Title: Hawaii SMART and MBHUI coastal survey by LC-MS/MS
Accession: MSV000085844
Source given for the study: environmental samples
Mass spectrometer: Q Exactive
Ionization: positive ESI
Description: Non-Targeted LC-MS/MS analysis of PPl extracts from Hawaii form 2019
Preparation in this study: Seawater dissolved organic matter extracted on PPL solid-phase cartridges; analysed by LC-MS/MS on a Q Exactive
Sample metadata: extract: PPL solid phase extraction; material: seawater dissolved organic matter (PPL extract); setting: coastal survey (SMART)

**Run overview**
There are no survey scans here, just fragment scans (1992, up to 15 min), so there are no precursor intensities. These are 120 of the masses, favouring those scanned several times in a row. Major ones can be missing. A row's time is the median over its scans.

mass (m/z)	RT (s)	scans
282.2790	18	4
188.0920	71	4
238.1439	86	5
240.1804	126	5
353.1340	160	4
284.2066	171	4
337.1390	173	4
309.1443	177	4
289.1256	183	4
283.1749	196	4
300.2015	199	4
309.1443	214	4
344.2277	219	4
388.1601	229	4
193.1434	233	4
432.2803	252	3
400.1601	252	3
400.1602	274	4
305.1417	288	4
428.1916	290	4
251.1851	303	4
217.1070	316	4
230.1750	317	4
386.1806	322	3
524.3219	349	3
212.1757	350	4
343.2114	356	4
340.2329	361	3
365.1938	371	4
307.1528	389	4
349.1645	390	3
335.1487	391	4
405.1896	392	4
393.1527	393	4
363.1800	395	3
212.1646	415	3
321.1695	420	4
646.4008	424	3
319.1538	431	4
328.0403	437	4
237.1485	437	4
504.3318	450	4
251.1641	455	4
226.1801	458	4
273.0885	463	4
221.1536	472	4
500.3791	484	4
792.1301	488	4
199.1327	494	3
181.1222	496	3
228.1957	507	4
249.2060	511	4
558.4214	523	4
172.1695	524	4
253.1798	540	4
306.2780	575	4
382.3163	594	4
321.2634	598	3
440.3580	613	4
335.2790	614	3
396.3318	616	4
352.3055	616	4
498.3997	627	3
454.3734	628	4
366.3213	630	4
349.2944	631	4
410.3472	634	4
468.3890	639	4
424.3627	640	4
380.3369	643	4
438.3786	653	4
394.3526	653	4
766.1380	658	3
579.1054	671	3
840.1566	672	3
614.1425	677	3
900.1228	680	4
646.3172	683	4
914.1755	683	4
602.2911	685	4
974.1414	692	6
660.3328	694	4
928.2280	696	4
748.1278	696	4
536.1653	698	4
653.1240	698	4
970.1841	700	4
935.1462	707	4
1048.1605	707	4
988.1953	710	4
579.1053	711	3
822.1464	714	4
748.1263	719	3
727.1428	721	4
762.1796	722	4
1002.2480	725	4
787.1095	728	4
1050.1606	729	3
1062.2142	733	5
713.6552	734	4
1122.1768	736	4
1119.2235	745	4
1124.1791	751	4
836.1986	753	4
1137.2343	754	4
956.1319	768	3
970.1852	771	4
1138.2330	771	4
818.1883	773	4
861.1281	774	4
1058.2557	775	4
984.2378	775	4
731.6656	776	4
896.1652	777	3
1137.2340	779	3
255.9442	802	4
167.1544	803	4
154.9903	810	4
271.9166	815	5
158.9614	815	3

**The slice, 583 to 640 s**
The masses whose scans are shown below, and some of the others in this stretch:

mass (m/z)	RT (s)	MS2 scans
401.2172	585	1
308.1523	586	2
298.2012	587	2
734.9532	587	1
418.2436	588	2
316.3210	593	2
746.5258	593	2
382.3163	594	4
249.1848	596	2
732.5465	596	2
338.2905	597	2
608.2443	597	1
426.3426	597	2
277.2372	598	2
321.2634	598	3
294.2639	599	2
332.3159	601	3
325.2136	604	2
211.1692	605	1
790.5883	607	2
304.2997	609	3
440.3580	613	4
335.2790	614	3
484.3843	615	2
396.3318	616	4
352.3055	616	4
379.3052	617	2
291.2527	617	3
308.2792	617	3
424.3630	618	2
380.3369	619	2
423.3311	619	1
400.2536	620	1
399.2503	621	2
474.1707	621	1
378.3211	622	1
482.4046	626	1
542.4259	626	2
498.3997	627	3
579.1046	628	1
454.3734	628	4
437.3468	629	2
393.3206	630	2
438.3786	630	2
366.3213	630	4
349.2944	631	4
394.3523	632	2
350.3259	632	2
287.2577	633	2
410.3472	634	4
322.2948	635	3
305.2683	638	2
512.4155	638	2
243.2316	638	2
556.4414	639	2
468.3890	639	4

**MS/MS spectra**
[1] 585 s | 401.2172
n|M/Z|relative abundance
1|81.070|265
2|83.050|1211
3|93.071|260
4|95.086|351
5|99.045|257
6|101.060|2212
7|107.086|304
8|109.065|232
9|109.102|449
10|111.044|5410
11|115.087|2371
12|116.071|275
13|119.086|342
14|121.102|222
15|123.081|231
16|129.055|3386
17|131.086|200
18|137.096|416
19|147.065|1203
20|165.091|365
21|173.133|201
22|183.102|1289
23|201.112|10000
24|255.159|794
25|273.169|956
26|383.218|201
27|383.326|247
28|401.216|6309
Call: The ion at 201.112 would be the monomer if this is a proton-bound dimer. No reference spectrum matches. Tentative formulas, best first: C20H33O8+, score 0.77. If right, neutral C20H32O8, [M+H]+. If C20H33O8+: fragment formulas: 273.169 C14H25O5+, 201.112 C10H17O4+, 183.102 C10H15O3+, 147.065 C6H11O4+, 137.096 C9H13O+, 129.055 C6H9O3+, 111.044 C6H7O2+, 109.102 C8H13+, 101.060 C5H9O2+, 83.050 C5H7O+.

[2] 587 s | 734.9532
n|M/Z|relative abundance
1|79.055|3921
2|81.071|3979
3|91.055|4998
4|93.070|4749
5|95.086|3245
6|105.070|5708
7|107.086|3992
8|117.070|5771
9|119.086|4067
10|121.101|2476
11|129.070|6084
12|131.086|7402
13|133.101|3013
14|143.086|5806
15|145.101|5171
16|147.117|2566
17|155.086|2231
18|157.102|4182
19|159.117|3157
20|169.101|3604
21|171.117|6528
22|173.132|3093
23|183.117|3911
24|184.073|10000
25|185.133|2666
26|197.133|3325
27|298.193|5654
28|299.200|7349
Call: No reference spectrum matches. Formula: undetermined. Small ions: 173.132 C13H17+, 171.117 C13H15+, 169.101 C13H13+, 159.117 C12H15+, 157.102 C12H13+, 155.086 C12H11+, 145.101 C11H13+, 143.086 C11H11+, 133.101 C10H13+, 131.086 C10H11+, 129.070 C10H9+, 121.101 C9H13+, 119.086 C9H11+, 117.070 C9H9+, 107.086 C8H11+, 105.070 C8H9+, 95.086 C7H11+, 93.070 C7H9+, 91.055 C7H7+, 81.071 C6H9+, 79.055 C6H7+. Commonly read as 91.055 (benzyl or tropylium), though other structures fit.

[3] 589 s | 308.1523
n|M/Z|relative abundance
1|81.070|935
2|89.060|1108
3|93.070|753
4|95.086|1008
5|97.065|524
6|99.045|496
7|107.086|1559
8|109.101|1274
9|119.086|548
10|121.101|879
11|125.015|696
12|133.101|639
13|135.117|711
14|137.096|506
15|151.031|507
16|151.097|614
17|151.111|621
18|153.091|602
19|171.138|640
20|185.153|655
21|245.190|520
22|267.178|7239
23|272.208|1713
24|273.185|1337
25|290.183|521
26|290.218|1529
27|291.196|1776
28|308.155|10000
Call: Best ion formula, uncertain: C16H23ClN3O+. This scan alone may not settle the call.

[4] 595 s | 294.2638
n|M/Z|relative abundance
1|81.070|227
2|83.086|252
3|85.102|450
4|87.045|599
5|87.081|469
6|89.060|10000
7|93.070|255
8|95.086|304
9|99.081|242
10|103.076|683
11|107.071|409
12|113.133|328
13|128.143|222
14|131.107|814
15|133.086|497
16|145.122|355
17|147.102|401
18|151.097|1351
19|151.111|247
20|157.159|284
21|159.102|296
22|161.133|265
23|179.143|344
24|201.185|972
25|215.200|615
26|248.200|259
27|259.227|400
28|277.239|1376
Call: Ion C15H36NO4+, likely [M+NH4]+ of C15H32O4; structure open. Likely class: Organooxygen compounds.
Assigned peaks:
m/z 85.102 C6H13+
m/z 87.045 C4H7O2+
m/z 87.081 C5H11O+
m/z 103.076 C5H11O2+
m/z 107.071 C4H11O3+
m/z 131.107 C7H15O2+
m/z 147.102 C7H15O3+
m/z 151.097 C6H15O4+
m/z 201.185 C12H25O2+
m/z 215.200 C13H27O2+
m/z 259.227 C15H31O3+ loss of H2O + NH3
m/z 277.239 C15H33O4+ loss of NH3

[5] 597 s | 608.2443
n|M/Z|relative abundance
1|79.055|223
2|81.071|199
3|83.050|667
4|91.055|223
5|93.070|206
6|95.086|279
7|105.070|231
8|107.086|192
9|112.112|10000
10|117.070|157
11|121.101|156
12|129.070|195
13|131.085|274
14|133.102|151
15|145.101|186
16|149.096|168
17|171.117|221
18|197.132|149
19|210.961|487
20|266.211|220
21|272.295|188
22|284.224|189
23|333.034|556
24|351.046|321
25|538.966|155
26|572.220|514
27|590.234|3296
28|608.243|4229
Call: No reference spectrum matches. Formula: undetermined. Precursor loses H2O to 590.234. Small ions: 112.112 C7H14N+, 83.050 C5H7O+.

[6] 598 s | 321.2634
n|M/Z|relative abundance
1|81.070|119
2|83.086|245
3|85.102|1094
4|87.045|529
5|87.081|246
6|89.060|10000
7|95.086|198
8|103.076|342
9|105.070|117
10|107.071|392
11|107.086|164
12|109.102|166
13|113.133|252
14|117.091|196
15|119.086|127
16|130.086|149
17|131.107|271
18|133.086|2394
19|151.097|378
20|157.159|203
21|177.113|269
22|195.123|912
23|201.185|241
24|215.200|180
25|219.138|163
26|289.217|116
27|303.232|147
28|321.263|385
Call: Ion C17H37O5+, likely [M+H]+ of C17H36O5; structure open. Likely class: Organooxygen compounds.
Ranked candidates for C17H36O5 [M+H]+:
2-[2-[2-(2-nonoxyethoxy)ethoxy]ethoxy]ethanol, CCCCCCCCCOCCOCCOCCOCCO (49%)
2-[2-[2-[2-(7-methyloctoxy)ethoxy]ethoxy]ethoxy]ethanol, CC(C)CCCCCCOCCOCCOCCOCCO (4%)
2-[2-[2-[2-(2-methyloctoxy)ethoxy]ethoxy]ethoxy]ethanol, CCCCCCC(C)COCCOCCOCCOCCO (4%)
2-[2-[2-[2-(3-methyloctoxy)ethoxy]ethoxy]ethoxy]ethanol, CCCCCC(C)CCOCCOCCOCCOCCO (4%)
2-[2-[2-[2-(6-methyloctoxy)ethoxy]ethoxy]ethoxy]ethanol, CCC(C)CCCCCOCCOCCOCCOCCO (3%)
none of these (36%)
Assigned peaks:
m/z 85.102 C6H13+
m/z 87.045 C4H7O2+
m/z 195.123 C8H19O5+
m/z 321.263 C17H37O5+ precursor

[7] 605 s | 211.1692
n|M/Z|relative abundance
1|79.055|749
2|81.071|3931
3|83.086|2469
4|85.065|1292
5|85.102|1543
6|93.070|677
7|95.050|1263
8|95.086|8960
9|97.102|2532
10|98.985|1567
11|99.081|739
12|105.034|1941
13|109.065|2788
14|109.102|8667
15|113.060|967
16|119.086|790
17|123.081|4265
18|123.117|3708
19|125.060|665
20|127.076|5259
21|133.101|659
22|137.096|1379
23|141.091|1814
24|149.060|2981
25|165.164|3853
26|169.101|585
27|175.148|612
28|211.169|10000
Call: Ion C13H23O2+, likely [M+H]+ of C13H22O2; structure open.
Assigned peaks:
m/z 79.055 C6H7+
m/z 81.071 C6H9+
m/z 83.086 C6H11+
m/z 85.065 C5H9O+
m/z 85.102 C6H13+
m/z 93.070 C7H9+
m/z 95.050 C6H7O+
m/z 95.086 C7H11+
m/z 97.102 C7H13+
m/z 99.081 C6H11O+
m/z 109.065 C7H9O+
m/z 109.102 C8H13+
m/z 113.060 C6H9O2+ loss of C7H14
m/z 123.081 C8H11O+ loss of C5H12O
m/z 123.117 C9H15+ loss of C4H8O2
m/z 125.060 C7H9O2+ loss of C6H14
m/z 127.076 C7H11O2+ loss of C6H12
m/z 133.101 C10H13+
m/z 137.096 C9H13O+ loss of C4H10O
m/z 141.091 C8H13O2+ loss of C5H10
m/z 165.164 C12H21+ loss of CH2O2
m/z 175.148 C13H19+ loss of 2 H2O
m/z 211.169 C13H23O2+ precursor

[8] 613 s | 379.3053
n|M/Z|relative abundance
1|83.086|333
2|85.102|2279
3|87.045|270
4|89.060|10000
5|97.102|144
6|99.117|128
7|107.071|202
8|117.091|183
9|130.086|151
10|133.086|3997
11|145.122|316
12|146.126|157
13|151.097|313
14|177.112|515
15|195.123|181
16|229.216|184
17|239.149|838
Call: The ion is C20H43O6+. Likely class: Organooxygen compounds.
Assigned peaks:
m/z 85.102 C6H13+
m/z 89.060 C4H9O2+
m/z 133.086 C6H13O3+
m/z 177.112 C8H17O4+
m/z 239.149 C10H23O6+

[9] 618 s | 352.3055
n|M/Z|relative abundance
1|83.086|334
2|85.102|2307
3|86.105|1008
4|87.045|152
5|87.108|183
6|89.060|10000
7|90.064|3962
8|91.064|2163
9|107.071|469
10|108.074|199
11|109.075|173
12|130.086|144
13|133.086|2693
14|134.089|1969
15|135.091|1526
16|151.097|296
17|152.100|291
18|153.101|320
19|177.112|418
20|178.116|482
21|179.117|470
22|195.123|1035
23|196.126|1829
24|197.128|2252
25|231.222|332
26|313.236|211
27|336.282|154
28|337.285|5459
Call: The ion is C18H42NO5+. This scan alone may not settle the call.

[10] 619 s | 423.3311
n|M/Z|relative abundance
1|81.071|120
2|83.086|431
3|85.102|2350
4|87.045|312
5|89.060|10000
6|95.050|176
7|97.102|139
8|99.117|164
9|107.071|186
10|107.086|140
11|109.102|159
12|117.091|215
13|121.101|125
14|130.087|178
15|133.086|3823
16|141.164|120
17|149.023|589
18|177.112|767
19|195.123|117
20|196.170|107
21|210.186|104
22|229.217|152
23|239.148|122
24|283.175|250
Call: Tentatively CCCCCCCCCCOCCOCCOCCOCCOCCOCCO or a related isomer (C22H46O7, [M+H]+). Likely class: Organooxygen compounds.
Assigned peaks:
m/z 83.086 C6H11+
m/z 85.102 C6H13+
m/z 89.060 C4H9O2+
m/z 133.086 C6H13O3+
m/z 177.112 C8H17O4+

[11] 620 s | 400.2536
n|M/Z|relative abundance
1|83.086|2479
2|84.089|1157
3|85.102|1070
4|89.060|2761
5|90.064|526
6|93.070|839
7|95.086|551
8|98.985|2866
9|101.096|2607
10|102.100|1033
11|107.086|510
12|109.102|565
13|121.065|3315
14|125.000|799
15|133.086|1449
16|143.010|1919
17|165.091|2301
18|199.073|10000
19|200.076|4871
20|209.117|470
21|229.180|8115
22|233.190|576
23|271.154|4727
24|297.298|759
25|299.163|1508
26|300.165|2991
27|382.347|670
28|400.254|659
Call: Likely Tri(butoxyethyl)phosphate, CCCCOCCOP(=O)(OCCOCCCC)OCCOCCCC (C18H39O7P, [M+H]+). What was isolated is the M+1 isotope of that ion.

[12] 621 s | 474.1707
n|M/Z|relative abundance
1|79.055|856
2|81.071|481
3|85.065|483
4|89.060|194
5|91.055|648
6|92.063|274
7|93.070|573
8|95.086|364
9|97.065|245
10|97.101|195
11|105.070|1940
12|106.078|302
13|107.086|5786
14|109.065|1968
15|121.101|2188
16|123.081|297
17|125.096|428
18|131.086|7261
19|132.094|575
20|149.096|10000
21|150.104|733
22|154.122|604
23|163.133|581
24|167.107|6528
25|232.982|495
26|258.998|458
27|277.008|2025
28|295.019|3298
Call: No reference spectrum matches. Formula: undetermined. Small ions: 163.133 C8H19O3+, 149.096 C10H13O+, 131.086 C10H11+, 121.101 C9H13+, 109.065 C7H9O+, 107.086 C8H11+, 105.070 C8H9+, 93.070 C7H9+, 91.055 C7H7+, 79.055 C6H7+.

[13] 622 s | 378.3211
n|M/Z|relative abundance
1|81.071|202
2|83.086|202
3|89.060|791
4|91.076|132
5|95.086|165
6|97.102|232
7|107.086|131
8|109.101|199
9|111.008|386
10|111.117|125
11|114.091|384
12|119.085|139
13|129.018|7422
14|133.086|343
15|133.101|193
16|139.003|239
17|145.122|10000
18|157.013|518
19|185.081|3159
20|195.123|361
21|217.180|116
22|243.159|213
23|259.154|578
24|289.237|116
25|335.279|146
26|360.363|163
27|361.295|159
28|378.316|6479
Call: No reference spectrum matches. Formula: undetermined. Small ions: 145.122 C8H17O2+, 89.060 C4H9O2+.

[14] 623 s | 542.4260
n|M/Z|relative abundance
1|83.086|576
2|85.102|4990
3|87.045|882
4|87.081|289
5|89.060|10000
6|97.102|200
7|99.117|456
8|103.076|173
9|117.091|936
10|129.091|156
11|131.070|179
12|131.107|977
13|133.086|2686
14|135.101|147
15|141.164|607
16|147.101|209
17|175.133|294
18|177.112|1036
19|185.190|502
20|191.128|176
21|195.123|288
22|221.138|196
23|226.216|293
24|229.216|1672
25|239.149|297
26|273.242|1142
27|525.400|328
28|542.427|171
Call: Tentatively CCCCCCCCCCCOCCOCCOCCOCCOCCOCCOCCOCCO or a related isomer (C27H56O9, [M+NH4]+). Likely class: Organooxygen compounds.
Assigned peaks:
m/z 83.086 C6H11+
m/z 85.102 C6H13+
m/z 87.045 C4H7O2+
m/z 89.060 C4H9O2+
m/z 99.117 C7H15+
m/z 117.091 C6H13O2+
m/z 131.107 C7H15O2+
m/z 133.086 C6H13O3+
m/z 141.164 C10H21+
m/z 177.112 C8H17O4+
m/z 185.190 C12H25O+
m/z 229.216 C14H29O2+
m/z 273.242 C16H33O3+
m/z 542.427 C27H60NO9+ precursor

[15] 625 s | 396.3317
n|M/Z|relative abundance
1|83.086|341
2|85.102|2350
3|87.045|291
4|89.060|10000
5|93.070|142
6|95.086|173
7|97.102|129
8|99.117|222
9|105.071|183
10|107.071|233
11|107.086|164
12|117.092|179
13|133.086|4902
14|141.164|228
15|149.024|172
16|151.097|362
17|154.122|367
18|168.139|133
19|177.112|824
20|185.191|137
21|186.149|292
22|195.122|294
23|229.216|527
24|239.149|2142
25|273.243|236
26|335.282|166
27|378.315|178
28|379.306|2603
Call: Tentatively 2-[2-[2-[2-(2-decoxyethoxy)ethoxy]ethoxy]ethoxy]ethanol, CCCCCCCCCCOCCOCCOCCOCCOCCO or a related isomer (C20H42O6, [M+NH4]+). Likely class: Organooxygen compounds.
Assigned peaks:
m/z 85.102 C6H13+
m/z 89.060 C4H9O2+
m/z 133.086 C6H13O3+
m/z 177.112 C8H17O4+
m/z 239.149 C10H23O6+
m/z 379.306 C20H43O6+ loss of NH3

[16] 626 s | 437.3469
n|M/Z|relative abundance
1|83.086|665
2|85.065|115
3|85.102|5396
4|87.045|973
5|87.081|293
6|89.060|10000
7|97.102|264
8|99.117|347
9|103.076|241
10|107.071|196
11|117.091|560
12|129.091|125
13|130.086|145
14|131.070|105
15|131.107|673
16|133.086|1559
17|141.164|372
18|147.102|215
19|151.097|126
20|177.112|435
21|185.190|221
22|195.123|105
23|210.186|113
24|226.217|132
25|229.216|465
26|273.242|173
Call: The ion is C23H49O7+. Likely class: Organooxygen compounds.
Assigned peaks:
m/z 83.086 C6H11+
m/z 85.102 C6H13+
m/z 87.045 C4H7O2+
m/z 89.060 C4H9O2+
m/z 117.091 C6H13O2+
m/z 131.107 C7H15O2+
m/z 133.086 C6H13O3+
m/z 177.112 C8H17O4+
m/z 229.216 C14H29O2+

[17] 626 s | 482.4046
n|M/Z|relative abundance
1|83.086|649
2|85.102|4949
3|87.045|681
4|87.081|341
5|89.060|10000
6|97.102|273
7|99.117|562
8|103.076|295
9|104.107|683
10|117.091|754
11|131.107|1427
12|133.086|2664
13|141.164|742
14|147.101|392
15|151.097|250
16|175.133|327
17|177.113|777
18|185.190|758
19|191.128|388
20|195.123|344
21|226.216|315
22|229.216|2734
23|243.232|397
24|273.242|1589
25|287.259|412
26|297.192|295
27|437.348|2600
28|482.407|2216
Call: Tentatively CCCCCCCCCCCCCOCCOCCOCCOCCOCCOCCO or a related isomer (C25H52O7, [M+NH4]+). Likely class: Organooxygen compounds.
Assigned peaks:
m/z 83.086 C6H11+
m/z 85.102 C6H13+
m/z 87.045 C4H7O2+
m/z 99.117 C7H15+
m/z 117.091 C6H13O2+
m/z 131.107 C7H15O2+
m/z 141.164 C10H21+
m/z 185.190 C12H25O+
m/z 229.216 C14H29O2+
m/z 437.348 C23H49O7+ loss of C2H7N
m/z 482.407 C25H56NO7+ precursor

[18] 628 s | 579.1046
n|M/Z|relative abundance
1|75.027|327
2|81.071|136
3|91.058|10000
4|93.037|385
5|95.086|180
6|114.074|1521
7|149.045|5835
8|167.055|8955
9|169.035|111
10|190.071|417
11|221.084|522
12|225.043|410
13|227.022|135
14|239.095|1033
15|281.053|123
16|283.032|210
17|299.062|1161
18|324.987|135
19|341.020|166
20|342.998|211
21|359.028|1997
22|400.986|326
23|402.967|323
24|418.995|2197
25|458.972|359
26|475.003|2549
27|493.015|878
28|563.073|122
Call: Reads as siloxane background ion.

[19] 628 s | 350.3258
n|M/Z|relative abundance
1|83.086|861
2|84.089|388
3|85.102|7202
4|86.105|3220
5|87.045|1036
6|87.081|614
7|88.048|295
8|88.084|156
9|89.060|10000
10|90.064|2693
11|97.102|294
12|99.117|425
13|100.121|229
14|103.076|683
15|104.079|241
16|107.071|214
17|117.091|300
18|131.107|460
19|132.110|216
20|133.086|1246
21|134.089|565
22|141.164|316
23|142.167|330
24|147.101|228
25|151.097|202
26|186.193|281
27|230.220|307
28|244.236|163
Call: Ion C19H44NO4+, likely [M+NH4]+ of C19H40O4; structure open.
Assigned peaks:
m/z 83.086 C6H11+
m/z 85.102 C6H13+
m/z 87.045 C4H7O2+
m/z 87.081 C5H11O+
m/z 99.117 C7H15+
m/z 103.076 C5H11O2+
m/z 131.107 C7H15O2+

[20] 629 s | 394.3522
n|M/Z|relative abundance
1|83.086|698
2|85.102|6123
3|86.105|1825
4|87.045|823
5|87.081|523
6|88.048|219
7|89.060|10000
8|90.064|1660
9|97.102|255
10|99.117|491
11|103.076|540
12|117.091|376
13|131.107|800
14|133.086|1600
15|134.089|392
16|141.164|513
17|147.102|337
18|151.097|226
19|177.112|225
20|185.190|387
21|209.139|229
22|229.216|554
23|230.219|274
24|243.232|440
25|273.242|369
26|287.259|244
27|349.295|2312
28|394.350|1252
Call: Ion C21H48NO5+, likely [M+NH4]+ of C21H44O5; structure open. Likely class: Organooxygen compounds. This scan alone may not settle the call.
Ranked candidates for C21H44O5 [M+NH4]+:
2-[2-[2-(2-tridecoxyethoxy)ethoxy]ethoxy]ethanol, CCCCCCCCCCCCCOCCOCCOCCOCCO (10%)
2-[2-[2-(2-tridecan-7-yloxyethoxy)ethoxy]ethoxy]ethanol, CCCCCCC(CCCCCC)OCCOCCOCCOCCO (5%)
CCCCCCCCCCCC(C)OCCOCCOCCOCCO (in silico) (4%)
none of these (81%)
Assigned peaks:
m/z 83.086 C6H11+
m/z 85.102 C6H13+
m/z 87.045 C4H7O2+
m/z 87.081 C5H11O+
m/z 99.117 C7H15+
m/z 103.076 C5H11O2+
m/z 131.107 C7H15O2+
m/z 141.164 C10H21+
m/z 349.295 C19H41O5+ loss of C2H7N
m/z 394.350 C21H48NO5+ precursor

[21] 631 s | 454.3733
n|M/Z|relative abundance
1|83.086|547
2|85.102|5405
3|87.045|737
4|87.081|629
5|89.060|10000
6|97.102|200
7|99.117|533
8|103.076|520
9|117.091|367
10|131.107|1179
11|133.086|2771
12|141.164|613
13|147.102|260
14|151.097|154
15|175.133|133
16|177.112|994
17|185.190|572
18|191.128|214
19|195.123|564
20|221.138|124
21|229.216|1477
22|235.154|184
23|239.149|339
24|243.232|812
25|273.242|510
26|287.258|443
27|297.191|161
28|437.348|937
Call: Tentatively CCCCCCCCCCCOCCOCCOCCOCCOCCOCCO or a related isomer (C23H48O7, [M+NH4]+). Likely class: Organooxygen compounds.
Assigned peaks:
m/z 83.086 C6H11+
m/z 85.102 C6H13+
m/z 87.045 C4H7O2+
m/z 87.081 C5H11O+
m/z 89.060 C4H9O2+
m/z 99.117 C7H15+
m/z 103.076 C5H11O2+
m/z 131.107 C7H15O2+
m/z 133.086 C6H13O3+
m/z 141.164 C10H21+
m/z 177.112 C8H17O4+
m/z 185.190 C12H25O+
m/z 195.123 C8H19O5+
m/z 229.216 C14H29O2+
m/z 243.232 C15H31O2+
m/z 437.348 C23H49O7+ loss of NH3

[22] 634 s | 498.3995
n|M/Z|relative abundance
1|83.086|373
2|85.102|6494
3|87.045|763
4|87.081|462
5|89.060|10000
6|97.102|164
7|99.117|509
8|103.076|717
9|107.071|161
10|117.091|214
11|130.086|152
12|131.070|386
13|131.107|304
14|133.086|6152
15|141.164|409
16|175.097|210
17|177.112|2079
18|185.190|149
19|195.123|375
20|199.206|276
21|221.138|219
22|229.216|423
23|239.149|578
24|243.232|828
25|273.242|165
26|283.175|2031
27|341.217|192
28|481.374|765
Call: Tentatively CCCCCCCCCCCOCCOCCOCCOCCOCCOCCOCCO or a related isomer (C25H52O8, [M+NH4]+). Likely class: Organooxygen compounds.
Assigned peaks:
m/z 85.102 C6H13+
m/z 87.045 C4H7O2+
m/z 87.081 C5H11O+
m/z 89.060 C4H9O2+
m/z 99.117 C7H15+
m/z 103.076 C5H11O2+
m/z 133.086 C6H13O3+
m/z 141.164 C10H21+
m/z 177.112 C8H17O4+
m/z 229.216 C14H29O2+
m/z 239.149 C10H23O6+
m/z 243.232 C15H31O2+
m/z 283.175 C12H27O7+
m/z 481.374 C25H53O8+ loss of NH3

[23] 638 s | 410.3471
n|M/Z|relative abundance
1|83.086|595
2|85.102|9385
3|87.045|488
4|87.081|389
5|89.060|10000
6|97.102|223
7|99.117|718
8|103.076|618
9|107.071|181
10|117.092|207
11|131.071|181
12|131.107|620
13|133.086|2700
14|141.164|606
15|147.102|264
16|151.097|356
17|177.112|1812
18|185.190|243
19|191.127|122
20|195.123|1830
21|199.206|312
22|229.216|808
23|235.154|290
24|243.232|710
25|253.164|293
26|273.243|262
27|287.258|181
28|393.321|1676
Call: Tentatively 2-[2-[2-[2-(2-undecoxyethoxy)ethoxy]ethoxy]ethoxy]ethanol, CCCCCCCCCCCOCCOCCOCCOCCOCCO or a related isomer (C21H44O6, [M+NH4]+). Likely class: Organooxygen compounds.
Assigned peaks:
m/z 83.086 C6H11+
m/z 85.102 C6H13+
m/z 87.045 C4H7O2+
m/z 99.117 C7H15+
m/z 103.076 C5H11O2+
m/z 131.107 C7H15O2+
m/z 141.164 C10H21+
m/z 195.123 C8H19O5+
m/z 393.321 C21H45O6+ loss of NH3

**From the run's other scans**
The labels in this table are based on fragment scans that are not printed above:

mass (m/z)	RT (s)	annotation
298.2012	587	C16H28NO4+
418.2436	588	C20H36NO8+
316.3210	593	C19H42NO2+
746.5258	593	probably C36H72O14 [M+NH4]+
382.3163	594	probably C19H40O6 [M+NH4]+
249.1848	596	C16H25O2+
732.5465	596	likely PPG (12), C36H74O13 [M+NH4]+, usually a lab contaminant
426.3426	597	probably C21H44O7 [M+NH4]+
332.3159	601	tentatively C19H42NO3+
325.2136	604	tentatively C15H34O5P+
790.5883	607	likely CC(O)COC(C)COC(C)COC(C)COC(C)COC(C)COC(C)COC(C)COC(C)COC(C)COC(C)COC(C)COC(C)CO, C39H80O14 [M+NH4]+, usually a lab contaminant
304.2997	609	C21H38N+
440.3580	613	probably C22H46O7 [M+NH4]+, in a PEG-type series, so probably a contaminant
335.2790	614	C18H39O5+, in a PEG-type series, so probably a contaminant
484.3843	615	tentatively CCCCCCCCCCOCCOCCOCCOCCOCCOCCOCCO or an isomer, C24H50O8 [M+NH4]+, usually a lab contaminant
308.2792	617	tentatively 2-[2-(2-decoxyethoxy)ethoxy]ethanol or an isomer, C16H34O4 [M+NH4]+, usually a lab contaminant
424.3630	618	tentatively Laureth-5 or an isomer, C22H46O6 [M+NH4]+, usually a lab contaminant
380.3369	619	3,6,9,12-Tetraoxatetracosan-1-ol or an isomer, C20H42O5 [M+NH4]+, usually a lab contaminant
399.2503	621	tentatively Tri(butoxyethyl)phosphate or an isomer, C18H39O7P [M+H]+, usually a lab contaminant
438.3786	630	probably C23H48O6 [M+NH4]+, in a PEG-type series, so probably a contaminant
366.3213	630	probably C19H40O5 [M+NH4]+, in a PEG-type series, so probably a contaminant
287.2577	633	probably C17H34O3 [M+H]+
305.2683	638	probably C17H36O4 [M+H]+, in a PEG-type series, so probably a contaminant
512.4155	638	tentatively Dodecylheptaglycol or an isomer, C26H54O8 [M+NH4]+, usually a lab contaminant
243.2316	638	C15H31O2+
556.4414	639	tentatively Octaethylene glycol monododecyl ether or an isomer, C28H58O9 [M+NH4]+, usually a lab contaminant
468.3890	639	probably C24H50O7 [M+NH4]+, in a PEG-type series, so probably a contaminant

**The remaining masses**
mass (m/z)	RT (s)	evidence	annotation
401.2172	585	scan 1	unknown
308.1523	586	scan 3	tentatively C16H23ClN3O+
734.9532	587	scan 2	unknown
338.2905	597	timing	probably [M+NH4]+ of the molecule that gives 321.2634 (C17H36O5)
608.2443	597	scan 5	unknown
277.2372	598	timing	probably [M+H]+ of the molecule that gives 294.2639 (C15H32O4)
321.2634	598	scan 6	probably C17H36O5 [M+H]+
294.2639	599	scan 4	probably C15H32O4 [M+NH4]+
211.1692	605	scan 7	probably C13H22O2 [M+H]+
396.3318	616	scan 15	tentatively 2-[2-[2-[2-(2-decoxyethoxy)ethoxy]ethoxy]ethoxy]ethanol or an isomer, C20H42O6 [M+NH4]+, usually a lab contaminant
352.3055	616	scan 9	probably C18H42NO5+, in a PEG-type series, so probably a contaminant
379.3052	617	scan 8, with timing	probably [M+H]+ of the molecule that gives 396.3318 (C20H42O6), usually a lab contaminant
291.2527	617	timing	probably [M+H]+ of the molecule that gives 308.2792 (tentatively 2-[2-(2-decoxyethoxy)ethoxy]ethanol or an isomer), usually a lab contaminant
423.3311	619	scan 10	tentatively CCCCCCCCCCOCCOCCOCCOCCOCCOCCO or an isomer, C22H46O7 [M+H]+, usually a lab contaminant
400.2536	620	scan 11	perhaps an isotope peak of C18H40O7P+
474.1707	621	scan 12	unknown
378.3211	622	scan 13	unknown
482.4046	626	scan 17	tentatively CCCCCCCCCCCCCOCCOCCOCCOCCOCCOCCO or an isomer, C25H52O7 [M+NH4]+, usually a lab contaminant
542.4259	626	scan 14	tentatively CCCCCCCCCCCOCCOCCOCCOCCOCCOCCOCCOCCO or an isomer, C27H56O9 [M+NH4]+, usually a lab contaminant
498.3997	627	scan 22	tentatively CCCCCCCCCCCOCCOCCOCCOCCOCCOCCOCCO or an isomer, C25H52O8 [M+NH4]+, usually a lab contaminant
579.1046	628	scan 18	probably a siloxane background ion
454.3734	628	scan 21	tentatively CCCCCCCCCCCOCCOCCOCCOCCOCCOCCO or an isomer, C23H48O7 [M+NH4]+, usually a lab contaminant
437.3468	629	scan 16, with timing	probably [M+H]+ of the molecule that gives 454.3734 (tentatively CCCCCCCCCCCOCCOCCOCCOCCOCCOCCO or an isomer), usually a lab contaminant
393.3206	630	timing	probably [M+H]+ of the molecule that gives 410.3472 (C21H44O6), usually a lab contaminant
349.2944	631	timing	probably [M+H]+ of the molecule that gives 366.3213 (C19H40O5), in a PEG-type series, so probably a contaminant
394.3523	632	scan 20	probably C21H44O5 [M+NH4]+, in a PEG-type series, so probably a contaminant
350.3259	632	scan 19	probably C19H40O4 [M+NH4]+, in a PEG-type series, so probably a contaminant
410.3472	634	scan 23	tentatively 2-[2-[2-[2-(2-undecoxyethoxy)ethoxy]ethoxy]ethoxy]ethanol or an isomer, C21H44O6 [M+NH4]+, usually a lab contaminant
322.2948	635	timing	probably [M+NH4]+ of the molecule that gives 305.2683 (C17H36O4), in a PEG-type series, so probably a contaminant

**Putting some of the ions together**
- At 598 s, 2 masses probably come from one molecule, C17H36O5: 321.2634 [M+H]+ and 338.2905 [M+NH4]+.
- At 599 s, 2 masses probably come from one molecule, C15H32O4: 294.2639 [M+NH4]+ and 277.2372 [M+H]+.
- At 616 s, 2 masses probably come from one molecule, tentatively 2-[2-[2-[2-(2-decoxyethoxy)ethoxy]ethoxy]ethoxy]ethanol or an isomer (C20H42O6), usually a lab contaminant: 396.3318 [M+NH4]+ and 379.3052 [M+H]+.
- At 617 s, 2 masses probably come from one molecule, tentatively 2-[2-(2-decoxyethoxy)ethoxy]ethanol or an isomer (C16H34O4), usually a lab contaminant: 308.2792 [M+NH4]+ and 291.2527 [M+H]+.
- At 628 s, 2 masses probably come from one molecule, tentatively CCCCCCCCCCCOCCOCCOCCOCCOCCOCCO or an isomer (C23H48O7), usually a lab contaminant: 454.3734 [M+NH4]+ and 437.3468 [M+H]+.
- At 630 s, 2 masses probably come from one molecule, C19H40O5, in a PEG-type series, so probably a contaminant: 366.3213 [M+NH4]+ and 349.2944 [M+H]+.
- At 634 s, 2 masses probably come from one molecule, tentatively 2-[2-[2-[2-(2-undecoxyethoxy)ethoxy]ethoxy]ethoxy]ethanol or an isomer (C21H44O6), usually a lab contaminant: 410.3472 [M+NH4]+ and 393.3206 [M+H]+.
- At 638 s, 2 masses probably come from one molecule, C17H36O4, in a PEG-type series, so probably a contaminant: 305.2683 [M+H]+ and 322.2948 [M+NH4]+.